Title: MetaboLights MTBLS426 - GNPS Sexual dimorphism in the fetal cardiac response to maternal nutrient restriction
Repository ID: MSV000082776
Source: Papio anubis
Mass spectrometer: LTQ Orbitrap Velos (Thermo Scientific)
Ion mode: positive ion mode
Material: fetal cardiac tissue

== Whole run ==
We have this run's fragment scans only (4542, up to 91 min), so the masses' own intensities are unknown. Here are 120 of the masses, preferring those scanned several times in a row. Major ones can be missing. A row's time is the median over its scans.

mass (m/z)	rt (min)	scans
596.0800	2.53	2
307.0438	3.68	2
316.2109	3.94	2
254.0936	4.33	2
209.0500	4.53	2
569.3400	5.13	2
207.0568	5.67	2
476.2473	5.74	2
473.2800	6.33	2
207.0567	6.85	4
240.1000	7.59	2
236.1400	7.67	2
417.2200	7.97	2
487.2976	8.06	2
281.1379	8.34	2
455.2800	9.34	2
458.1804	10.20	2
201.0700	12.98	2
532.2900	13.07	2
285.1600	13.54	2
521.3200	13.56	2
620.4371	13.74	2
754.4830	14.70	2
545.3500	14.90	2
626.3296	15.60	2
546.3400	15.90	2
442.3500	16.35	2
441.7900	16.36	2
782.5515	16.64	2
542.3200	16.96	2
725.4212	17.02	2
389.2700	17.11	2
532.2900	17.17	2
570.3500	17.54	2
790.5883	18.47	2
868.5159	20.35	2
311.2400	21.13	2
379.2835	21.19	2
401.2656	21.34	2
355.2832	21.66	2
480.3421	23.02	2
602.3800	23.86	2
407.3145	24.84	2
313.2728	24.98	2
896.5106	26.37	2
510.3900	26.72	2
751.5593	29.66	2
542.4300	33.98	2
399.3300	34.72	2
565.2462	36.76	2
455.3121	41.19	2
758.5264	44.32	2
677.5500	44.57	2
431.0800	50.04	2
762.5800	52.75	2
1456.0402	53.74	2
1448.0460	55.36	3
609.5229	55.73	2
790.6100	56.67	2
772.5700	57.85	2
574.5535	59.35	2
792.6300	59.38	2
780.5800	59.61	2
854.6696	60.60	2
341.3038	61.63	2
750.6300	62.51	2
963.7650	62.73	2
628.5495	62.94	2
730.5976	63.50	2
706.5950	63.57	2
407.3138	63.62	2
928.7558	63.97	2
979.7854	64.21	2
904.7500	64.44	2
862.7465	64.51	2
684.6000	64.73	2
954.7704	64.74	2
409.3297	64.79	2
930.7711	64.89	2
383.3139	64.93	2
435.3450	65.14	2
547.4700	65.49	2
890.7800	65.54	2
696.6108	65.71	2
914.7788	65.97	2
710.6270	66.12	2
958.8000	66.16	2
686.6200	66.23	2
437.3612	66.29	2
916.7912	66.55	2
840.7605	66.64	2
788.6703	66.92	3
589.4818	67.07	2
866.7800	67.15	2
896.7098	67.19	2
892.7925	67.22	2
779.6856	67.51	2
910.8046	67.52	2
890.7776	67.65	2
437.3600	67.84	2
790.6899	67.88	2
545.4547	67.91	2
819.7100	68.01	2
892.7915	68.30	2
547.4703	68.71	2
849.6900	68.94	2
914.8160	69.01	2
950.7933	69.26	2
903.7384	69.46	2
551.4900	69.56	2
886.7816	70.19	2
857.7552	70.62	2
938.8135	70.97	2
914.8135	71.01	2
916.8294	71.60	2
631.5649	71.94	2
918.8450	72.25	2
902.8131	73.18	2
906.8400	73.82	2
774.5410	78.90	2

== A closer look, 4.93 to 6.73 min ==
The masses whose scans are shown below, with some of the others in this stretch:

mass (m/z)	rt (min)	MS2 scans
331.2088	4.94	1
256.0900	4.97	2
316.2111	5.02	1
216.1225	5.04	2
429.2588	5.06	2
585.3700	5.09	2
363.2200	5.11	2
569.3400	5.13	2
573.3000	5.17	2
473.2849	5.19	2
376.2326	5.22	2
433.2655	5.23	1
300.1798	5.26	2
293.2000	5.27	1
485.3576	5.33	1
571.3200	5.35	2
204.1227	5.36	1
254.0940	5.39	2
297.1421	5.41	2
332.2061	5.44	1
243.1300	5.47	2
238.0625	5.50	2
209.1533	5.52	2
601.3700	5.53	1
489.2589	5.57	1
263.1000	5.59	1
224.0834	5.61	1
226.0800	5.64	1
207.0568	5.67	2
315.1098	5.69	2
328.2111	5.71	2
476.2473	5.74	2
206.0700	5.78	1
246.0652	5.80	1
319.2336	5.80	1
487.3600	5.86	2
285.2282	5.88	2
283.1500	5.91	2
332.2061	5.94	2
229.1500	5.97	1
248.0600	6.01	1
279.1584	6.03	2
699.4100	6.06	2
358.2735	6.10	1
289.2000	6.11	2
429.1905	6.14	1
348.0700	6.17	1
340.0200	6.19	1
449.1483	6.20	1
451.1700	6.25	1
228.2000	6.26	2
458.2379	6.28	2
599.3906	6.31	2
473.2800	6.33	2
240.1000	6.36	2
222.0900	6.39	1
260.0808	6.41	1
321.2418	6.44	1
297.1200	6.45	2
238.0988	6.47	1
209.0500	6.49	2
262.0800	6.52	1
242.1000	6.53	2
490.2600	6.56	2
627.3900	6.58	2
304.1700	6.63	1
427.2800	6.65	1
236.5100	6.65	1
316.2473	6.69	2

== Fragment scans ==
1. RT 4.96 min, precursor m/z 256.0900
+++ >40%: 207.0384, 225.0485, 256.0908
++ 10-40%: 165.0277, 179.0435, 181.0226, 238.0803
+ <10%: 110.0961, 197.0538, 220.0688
Neutral losses: H2O to 238.0803, CH5N to 225.0485, 2 H2O to 220.0688, C3H9NO2 to 165.0277. Ranked ion formulas (unconfirmed): C8H15N3NaO5+, score 0.08.

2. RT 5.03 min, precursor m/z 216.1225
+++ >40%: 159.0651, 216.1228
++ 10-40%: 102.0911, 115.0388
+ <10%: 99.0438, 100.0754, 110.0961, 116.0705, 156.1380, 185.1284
The ion is C10H18NO4+. (p = 0.99).
Fragment ions: 99.0438 C5H7O2+ | 100.0754 C5H10NO+ | 102.0911 C5H12NO+ | 110.0961 C7H12N+ | 115.0388 C5H7O3+ | 116.0705 C5H10NO2+ | 159.0651 C7H11O4+ loss of C3H7N | 216.1228 C10H18NO4+ (precursor)

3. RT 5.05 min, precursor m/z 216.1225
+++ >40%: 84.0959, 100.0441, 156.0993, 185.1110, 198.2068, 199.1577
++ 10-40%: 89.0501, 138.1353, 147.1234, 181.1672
Ion formula probably C10H18NO4+. Much of the strong signal is not assigned to this ion.

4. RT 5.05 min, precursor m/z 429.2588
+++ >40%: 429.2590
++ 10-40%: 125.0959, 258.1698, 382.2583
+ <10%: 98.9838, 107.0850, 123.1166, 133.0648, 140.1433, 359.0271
Fragments with one fitting formula: 140.1433 C9H18N+, 123.1166 C9H15+, 107.0850 C8H11+. Ranked ion formulas (unconfirmed): C21H37N2O7+, score 0.38.

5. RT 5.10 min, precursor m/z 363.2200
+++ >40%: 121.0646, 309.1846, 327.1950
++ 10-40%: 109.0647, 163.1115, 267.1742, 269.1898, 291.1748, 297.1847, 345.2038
Probably not a sample metabolite as such: calcium adduct ion, CaC17H38NO2Cl+. (p = 0.60)

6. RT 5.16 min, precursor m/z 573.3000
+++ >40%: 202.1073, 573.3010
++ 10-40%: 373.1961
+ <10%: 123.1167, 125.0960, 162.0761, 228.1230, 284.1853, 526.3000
Fragments with one fitting formula: 123.1167 C9H15+. Ranked ion formulas (unconfirmed): C27H45N2O11+, score 0.37.

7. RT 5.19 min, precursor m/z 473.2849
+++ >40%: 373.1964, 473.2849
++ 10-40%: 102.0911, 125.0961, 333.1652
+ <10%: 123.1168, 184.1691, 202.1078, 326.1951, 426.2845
Fragments with one fitting formula: 125.0961 C8H13O+, 123.1168 C9H15+. Ranked ion formulas (unconfirmed): C23H41N2O8+, score 0.18.

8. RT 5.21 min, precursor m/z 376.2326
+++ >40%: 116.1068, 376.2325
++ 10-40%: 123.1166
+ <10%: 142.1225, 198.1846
Fragments with one fitting formula: 123.1166 C9H15+. Ranked ion formulas (unconfirmed): C18H34NO7+, score 0.50.

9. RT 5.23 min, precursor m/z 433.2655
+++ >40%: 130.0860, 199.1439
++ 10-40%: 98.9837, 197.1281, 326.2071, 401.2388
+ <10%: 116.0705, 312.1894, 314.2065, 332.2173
Neutral losses: CH4O to 401.2388. Fragments with one fitting formula: 116.0705 C5H10NO2+.

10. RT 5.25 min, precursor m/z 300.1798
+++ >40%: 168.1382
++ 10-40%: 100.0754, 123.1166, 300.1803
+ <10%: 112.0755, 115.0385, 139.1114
Ion formula probably C15H26NO5+. (p = 0.75).
Fragment ions: 100.0754 C5H10NO+ | 112.0755 C6H10NO+ | 123.1166 C9H15+ | 168.1382 C10H18NO+ | 300.1803 C15H26NO5+ (precursor)

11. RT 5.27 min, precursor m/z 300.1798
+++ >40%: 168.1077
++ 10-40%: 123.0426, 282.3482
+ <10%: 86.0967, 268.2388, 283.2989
Ion formula probably C15H26NO5+. A better scan would help confirm this. Much of the strong signal is not assigned to this ion.

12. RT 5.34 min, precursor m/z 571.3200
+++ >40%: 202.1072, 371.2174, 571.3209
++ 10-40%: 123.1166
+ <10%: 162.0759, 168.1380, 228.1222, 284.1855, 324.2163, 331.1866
Fragments with one fitting formula: 123.1166 C9H15+. Ranked ion formulas (unconfirmed): C28H47N2O10+, score 0.37.

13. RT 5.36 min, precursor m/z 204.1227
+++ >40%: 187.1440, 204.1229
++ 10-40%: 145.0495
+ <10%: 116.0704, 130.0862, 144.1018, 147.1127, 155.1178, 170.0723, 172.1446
Neutral losses: C3H9N to 145.0495. Fragments with one fitting formula: 155.1178 C8H15N2O+, 147.1127 C6H15N2O2+, 144.1018 C7H14NO2+, 130.0862 C6H12NO2+, 116.0704 C5H10NO2+.

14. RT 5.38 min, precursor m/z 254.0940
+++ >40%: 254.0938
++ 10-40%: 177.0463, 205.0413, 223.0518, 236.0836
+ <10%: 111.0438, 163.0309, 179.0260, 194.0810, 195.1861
C13H17ClNO2+; most likely C13H16ClNO2 as [M+H]+. No structure assigned. (p = 0.97). Likely class: Benzene and substituted derivatives.
Fragment ions: 111.0438 C6H7O2+ | 163.0309 C10H8Cl+ loss of C3H9NO2 | 177.0463 C11H10Cl+ loss of C2H7NO2 | 179.0260 C10H8ClO+ loss of C3H9NO | 205.0413 C12H10ClO+ | 223.0518 C12H12ClO2+ loss of CH5N | 236.0836 C13H15ClNO+ loss of H2O | 254.0938 C13H17ClNO2+ (precursor)
Possible structures for C13H16ClNO2 [M+H]+ (probability): Cyclohexanone, 2-(2-chlorophenyl)-6-hydroxy-2-(methylamino), CNC1(c2ccccc2Cl)CCCC(O)C1=O, p=0.24 | 4-Hydroxyketamine, CNC1(c2ccccc2Cl)CC(O)CCC1=O, p=0.17 | CNC1(c2ccccc2Cl)CCC(O)CC1=O, p=0.13 | something else, p=0.46

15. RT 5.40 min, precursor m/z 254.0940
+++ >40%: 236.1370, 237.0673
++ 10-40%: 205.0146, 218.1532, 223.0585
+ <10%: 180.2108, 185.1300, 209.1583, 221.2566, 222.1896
The ion is C13H17ClNO2+. A better scan would help confirm this. Much of the strong signal is not assigned to this ion.

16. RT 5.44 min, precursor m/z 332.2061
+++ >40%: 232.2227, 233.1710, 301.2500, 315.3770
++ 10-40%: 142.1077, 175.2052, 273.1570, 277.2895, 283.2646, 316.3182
Ion formula probably C16H30NO6+. A better scan would help confirm this. Much of the strong signal is not assigned to this ion.

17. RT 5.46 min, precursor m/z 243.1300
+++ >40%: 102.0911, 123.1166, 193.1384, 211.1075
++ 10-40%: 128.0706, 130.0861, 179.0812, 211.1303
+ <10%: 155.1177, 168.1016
Unassigned.

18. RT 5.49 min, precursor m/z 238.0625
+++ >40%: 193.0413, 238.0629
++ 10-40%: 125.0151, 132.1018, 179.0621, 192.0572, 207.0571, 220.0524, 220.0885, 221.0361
The ion is C12H13ClNO2+. (p = 0.99).
Fragment ions: 125.0151 C7H6Cl+ | 179.0621 C11H12Cl+ loss of CHNO2 | 192.0572 C11H11ClN+ loss of CH2O2 | 193.0413 C11H10ClO+ loss of CH3NO | 220.0524 C12H11ClNO+ loss of H2O | 221.0361 C12H10ClO2+ loss of NH3 | 238.0629 C12H13ClNO2+ (precursor)

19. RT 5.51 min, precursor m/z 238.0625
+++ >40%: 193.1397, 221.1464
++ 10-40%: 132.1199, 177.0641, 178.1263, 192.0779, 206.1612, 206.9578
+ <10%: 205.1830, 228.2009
The ion is C12H13ClNO2+. A better scan would help confirm this. Much of the strong signal is not assigned to this ion.

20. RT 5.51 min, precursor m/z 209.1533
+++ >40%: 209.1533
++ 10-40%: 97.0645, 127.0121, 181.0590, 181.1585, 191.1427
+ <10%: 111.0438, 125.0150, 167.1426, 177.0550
The ion is C13H21O2+. (p = 1.00).
Fragment ions: 97.0645 C6H9O+ | 111.0438 C6H7O2+ loss of C7H14 | 167.1426 C11H19O+ loss of C2H2O | 181.1585 C12H21O+ loss of CO | 191.1427 C13H19O+ loss of H2O | 209.1533 C13H21O2+ (precursor)
Possible structures for C13H20O2 [M+H]+ (probability): CC(=O)C=CC12OC1(C)CCCC2(C)C, p=0.34 | 2,2,3,3,5-pentamethyl-6,7-dihydro-5H-1-benzofuran-4-one, CC1CCC2=C(C1=O)C(C)(C)C(C)(C)O2, p=0.05 | something else, p=0.61

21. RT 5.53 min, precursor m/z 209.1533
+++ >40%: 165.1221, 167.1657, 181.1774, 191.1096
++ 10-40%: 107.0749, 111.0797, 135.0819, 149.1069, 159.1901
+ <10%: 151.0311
The ion is C13H21O2+. A better scan would help confirm this. Much of the strong signal is not assigned to this ion.

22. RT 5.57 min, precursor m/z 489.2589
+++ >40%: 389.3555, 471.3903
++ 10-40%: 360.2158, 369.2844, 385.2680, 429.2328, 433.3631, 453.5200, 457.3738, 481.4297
Neutral losses: C5H7NO3 to 360.2158.

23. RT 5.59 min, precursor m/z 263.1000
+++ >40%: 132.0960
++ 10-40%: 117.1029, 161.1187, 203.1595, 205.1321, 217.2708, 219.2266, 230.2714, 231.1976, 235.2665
Fragments with one fitting formula: 117.1029 C5H13N2O+.

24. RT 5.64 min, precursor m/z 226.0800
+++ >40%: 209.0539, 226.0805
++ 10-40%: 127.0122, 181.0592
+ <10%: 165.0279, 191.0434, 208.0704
Ion formula probably C12H15ClNO+. The selected precursor is its M+2 isotope peak.

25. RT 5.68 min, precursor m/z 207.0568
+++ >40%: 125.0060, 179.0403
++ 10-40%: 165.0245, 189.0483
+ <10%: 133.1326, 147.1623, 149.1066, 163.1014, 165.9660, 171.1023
The ion is C12H12ClO+. A better scan would help confirm this. Much of the strong signal is not assigned to this ion.

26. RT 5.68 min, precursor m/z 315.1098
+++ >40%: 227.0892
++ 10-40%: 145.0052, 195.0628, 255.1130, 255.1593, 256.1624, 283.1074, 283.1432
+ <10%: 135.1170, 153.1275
Fragments with one fitting formula: 153.1275 C10H17O+, 135.1170 C10H15+.

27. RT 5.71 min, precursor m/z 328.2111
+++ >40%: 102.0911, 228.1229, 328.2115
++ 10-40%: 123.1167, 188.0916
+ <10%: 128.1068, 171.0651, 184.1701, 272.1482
Formula only (level 4): ion C17H30NO5+; adduct uncertain.
Fragment ions: 102.0911 C5H12NO+ | 123.1167 C9H15+ | 128.1068 C7H14NO+ | 171.0651 C8H11O4+ | 188.0916 C8H14NO4+ | 228.1229 C11H18NO4+ | 328.2115 C17H30NO5+ (precursor)

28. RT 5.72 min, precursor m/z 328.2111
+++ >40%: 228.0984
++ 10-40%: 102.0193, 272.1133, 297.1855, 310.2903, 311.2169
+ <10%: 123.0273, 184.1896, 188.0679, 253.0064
Ion formula probably C17H30NO5+. (p = 0.53).
Fragment ions: 102.0193 C3H4NO3+ | 228.0984 C11H16O5+•

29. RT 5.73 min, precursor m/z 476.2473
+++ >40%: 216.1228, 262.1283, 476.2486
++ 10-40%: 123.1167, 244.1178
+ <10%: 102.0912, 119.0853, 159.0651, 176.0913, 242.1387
Ranked ion formulas (unconfirmed): C22H38NO10+, score 0.85. Under C22H38NO10+: assigned ions: 262.1283 C11H20NO6+, 244.1178 C11H18NO5+, 242.1387 C12H20NO4+, 216.1228 C10H18NO4+, 176.0913 C7H14NO4+, 159.0651 C7H11O4+, 123.1167 C9H15+, 119.0853 C9H11+.

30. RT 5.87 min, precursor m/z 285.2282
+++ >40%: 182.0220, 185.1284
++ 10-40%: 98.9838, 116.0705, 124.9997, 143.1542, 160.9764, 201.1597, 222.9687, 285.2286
Fragments with one fitting formula: 143.1542 C8H19N2+, 116.0705 C5H10NO2+.

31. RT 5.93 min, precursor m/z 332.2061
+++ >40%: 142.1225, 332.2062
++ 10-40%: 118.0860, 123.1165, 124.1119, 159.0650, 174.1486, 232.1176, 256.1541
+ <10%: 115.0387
Ion formula probably C16H30NO6+. (p = 0.83).
Fragment ions: 115.0387 C5H7O3+ | 118.0860 C5H12NO2+ | 123.1165 C9H15+ | 124.1119 C8H14N+ | 142.1225 C8H16NO+ | 159.0650 C7H11O4+ | 174.1486 C9H20NO2+ | 232.1176 C10H18NO5+ | 256.1541 C13H22NO4+ loss of C3H8O2 | 332.2062 C16H30NO6+ (precursor)

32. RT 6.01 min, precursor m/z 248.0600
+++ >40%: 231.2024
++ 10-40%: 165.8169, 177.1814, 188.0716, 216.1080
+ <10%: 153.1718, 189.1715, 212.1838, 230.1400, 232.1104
Ion formula probably C11H16Cl2NO+. Much of the strong signal is not assigned to this ion.

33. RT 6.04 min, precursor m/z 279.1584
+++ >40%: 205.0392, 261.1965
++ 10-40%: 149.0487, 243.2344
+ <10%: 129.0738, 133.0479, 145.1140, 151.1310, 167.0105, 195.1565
The ion is C16H23O4+. A better scan would help confirm this. Much of the strong signal is not assigned to this ion.

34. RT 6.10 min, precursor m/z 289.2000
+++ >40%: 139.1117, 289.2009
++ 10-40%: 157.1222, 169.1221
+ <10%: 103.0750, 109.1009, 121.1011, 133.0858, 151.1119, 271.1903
The ion is C15H29O5+. (p = 0.98).
Fragment ions: 103.0750 C5H11O2+ | 109.1009 C8H13+ | 121.1011 C9H13+ | 133.0858 C6H13O3+ | 139.1117 C9H15O+ | 151.1119 C10H15O+ | 157.1222 C9H17O2+ | 169.1221 C10H17O2+ | 271.1903 C15H27O4+ loss of H2O | 289.2009 C15H29O5+ (precursor)

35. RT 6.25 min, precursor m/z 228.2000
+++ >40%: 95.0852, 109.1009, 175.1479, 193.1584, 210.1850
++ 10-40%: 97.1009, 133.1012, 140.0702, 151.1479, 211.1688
Unknown.

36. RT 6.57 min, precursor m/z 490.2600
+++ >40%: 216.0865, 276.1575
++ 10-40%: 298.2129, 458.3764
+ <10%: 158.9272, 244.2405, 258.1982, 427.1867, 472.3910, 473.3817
Ranked ion formulas (unconfirmed): C27H40NO5S+, score 0.16.

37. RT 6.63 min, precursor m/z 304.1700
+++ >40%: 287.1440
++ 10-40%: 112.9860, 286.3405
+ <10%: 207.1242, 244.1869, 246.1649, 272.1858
Neutral losses: NH3 to 287.1440. Ranked ion formulas (unconfirmed): C21H22NO+, score 0.22.

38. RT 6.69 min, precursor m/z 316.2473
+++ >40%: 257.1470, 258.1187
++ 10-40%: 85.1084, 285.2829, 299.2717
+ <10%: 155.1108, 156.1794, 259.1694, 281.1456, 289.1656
Ion formula probably C17H34NO4+. Much of the strong signal is not assigned to this ion.

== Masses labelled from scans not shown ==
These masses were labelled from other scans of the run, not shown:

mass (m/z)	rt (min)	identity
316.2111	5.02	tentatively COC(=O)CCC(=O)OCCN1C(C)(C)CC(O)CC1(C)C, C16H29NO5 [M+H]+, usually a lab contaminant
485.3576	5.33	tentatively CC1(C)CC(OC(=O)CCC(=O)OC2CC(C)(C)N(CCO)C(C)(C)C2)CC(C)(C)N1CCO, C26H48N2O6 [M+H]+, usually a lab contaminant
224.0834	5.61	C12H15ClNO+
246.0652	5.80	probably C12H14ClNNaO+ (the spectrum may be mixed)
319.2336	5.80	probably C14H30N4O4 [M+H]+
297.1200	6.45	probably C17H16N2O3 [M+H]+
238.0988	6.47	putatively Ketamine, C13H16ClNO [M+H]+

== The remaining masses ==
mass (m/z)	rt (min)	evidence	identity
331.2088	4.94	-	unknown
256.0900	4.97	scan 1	unknown
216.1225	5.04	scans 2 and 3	C10H18NO4+
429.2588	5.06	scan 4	unknown
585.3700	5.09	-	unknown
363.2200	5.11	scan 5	probably a calcium adduct ion
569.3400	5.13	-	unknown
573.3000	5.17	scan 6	unknown
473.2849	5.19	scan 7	unknown
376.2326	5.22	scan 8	unknown
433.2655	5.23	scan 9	unknown
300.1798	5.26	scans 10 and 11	tentatively C15H26NO5+
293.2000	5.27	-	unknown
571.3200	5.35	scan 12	unknown
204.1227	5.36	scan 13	unknown
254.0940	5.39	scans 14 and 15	probably C13H16ClNO2 [M+H]+
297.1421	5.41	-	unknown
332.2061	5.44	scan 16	tentatively C16H30NO6+ (the spectrum may be mixed)
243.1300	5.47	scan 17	unknown
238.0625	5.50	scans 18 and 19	C12H13ClNO2+
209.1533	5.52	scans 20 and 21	C13H21O2+
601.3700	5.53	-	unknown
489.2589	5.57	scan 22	unknown
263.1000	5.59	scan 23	unknown
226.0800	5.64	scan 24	perhaps an isotope peak of C12H15ClNO+
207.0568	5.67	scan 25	probably C12H12ClO+ (the spectrum may be mixed)
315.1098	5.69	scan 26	unknown
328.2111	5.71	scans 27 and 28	C17H30NO5+
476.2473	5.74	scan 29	unknown
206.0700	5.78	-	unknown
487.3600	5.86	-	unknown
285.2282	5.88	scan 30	unknown
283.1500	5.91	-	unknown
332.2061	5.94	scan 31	tentatively C16H30NO6+
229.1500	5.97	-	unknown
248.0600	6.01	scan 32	tentatively C11H16Cl2NO+ (the spectrum may be mixed)
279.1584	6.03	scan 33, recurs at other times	probably C16H23O4+ (the spectrum may be mixed) (perhaps background, or a peak's tail)
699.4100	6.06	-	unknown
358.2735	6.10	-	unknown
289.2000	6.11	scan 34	C15H29O5+
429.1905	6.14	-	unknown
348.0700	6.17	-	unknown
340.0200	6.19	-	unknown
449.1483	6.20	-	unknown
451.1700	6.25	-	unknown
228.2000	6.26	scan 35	unknown
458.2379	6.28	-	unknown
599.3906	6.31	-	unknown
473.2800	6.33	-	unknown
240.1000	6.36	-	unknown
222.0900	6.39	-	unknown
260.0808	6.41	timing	probably [M+Na]+ of the molecule that gives 238.0988 (putatively Ketamine)
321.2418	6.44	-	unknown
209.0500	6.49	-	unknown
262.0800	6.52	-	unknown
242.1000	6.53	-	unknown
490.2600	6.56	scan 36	unknown
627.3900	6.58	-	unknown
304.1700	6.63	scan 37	unknown
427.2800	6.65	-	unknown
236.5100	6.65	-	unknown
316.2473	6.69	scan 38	tentatively C17H34NO4+ (the spectrum may be mixed)

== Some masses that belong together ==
- At 6.47 min, 2 masses probably come from one molecule, putatively Ketamine (C13H16ClNO): 238.0988 [M+H]+ and 260.0808 [M+Na]+.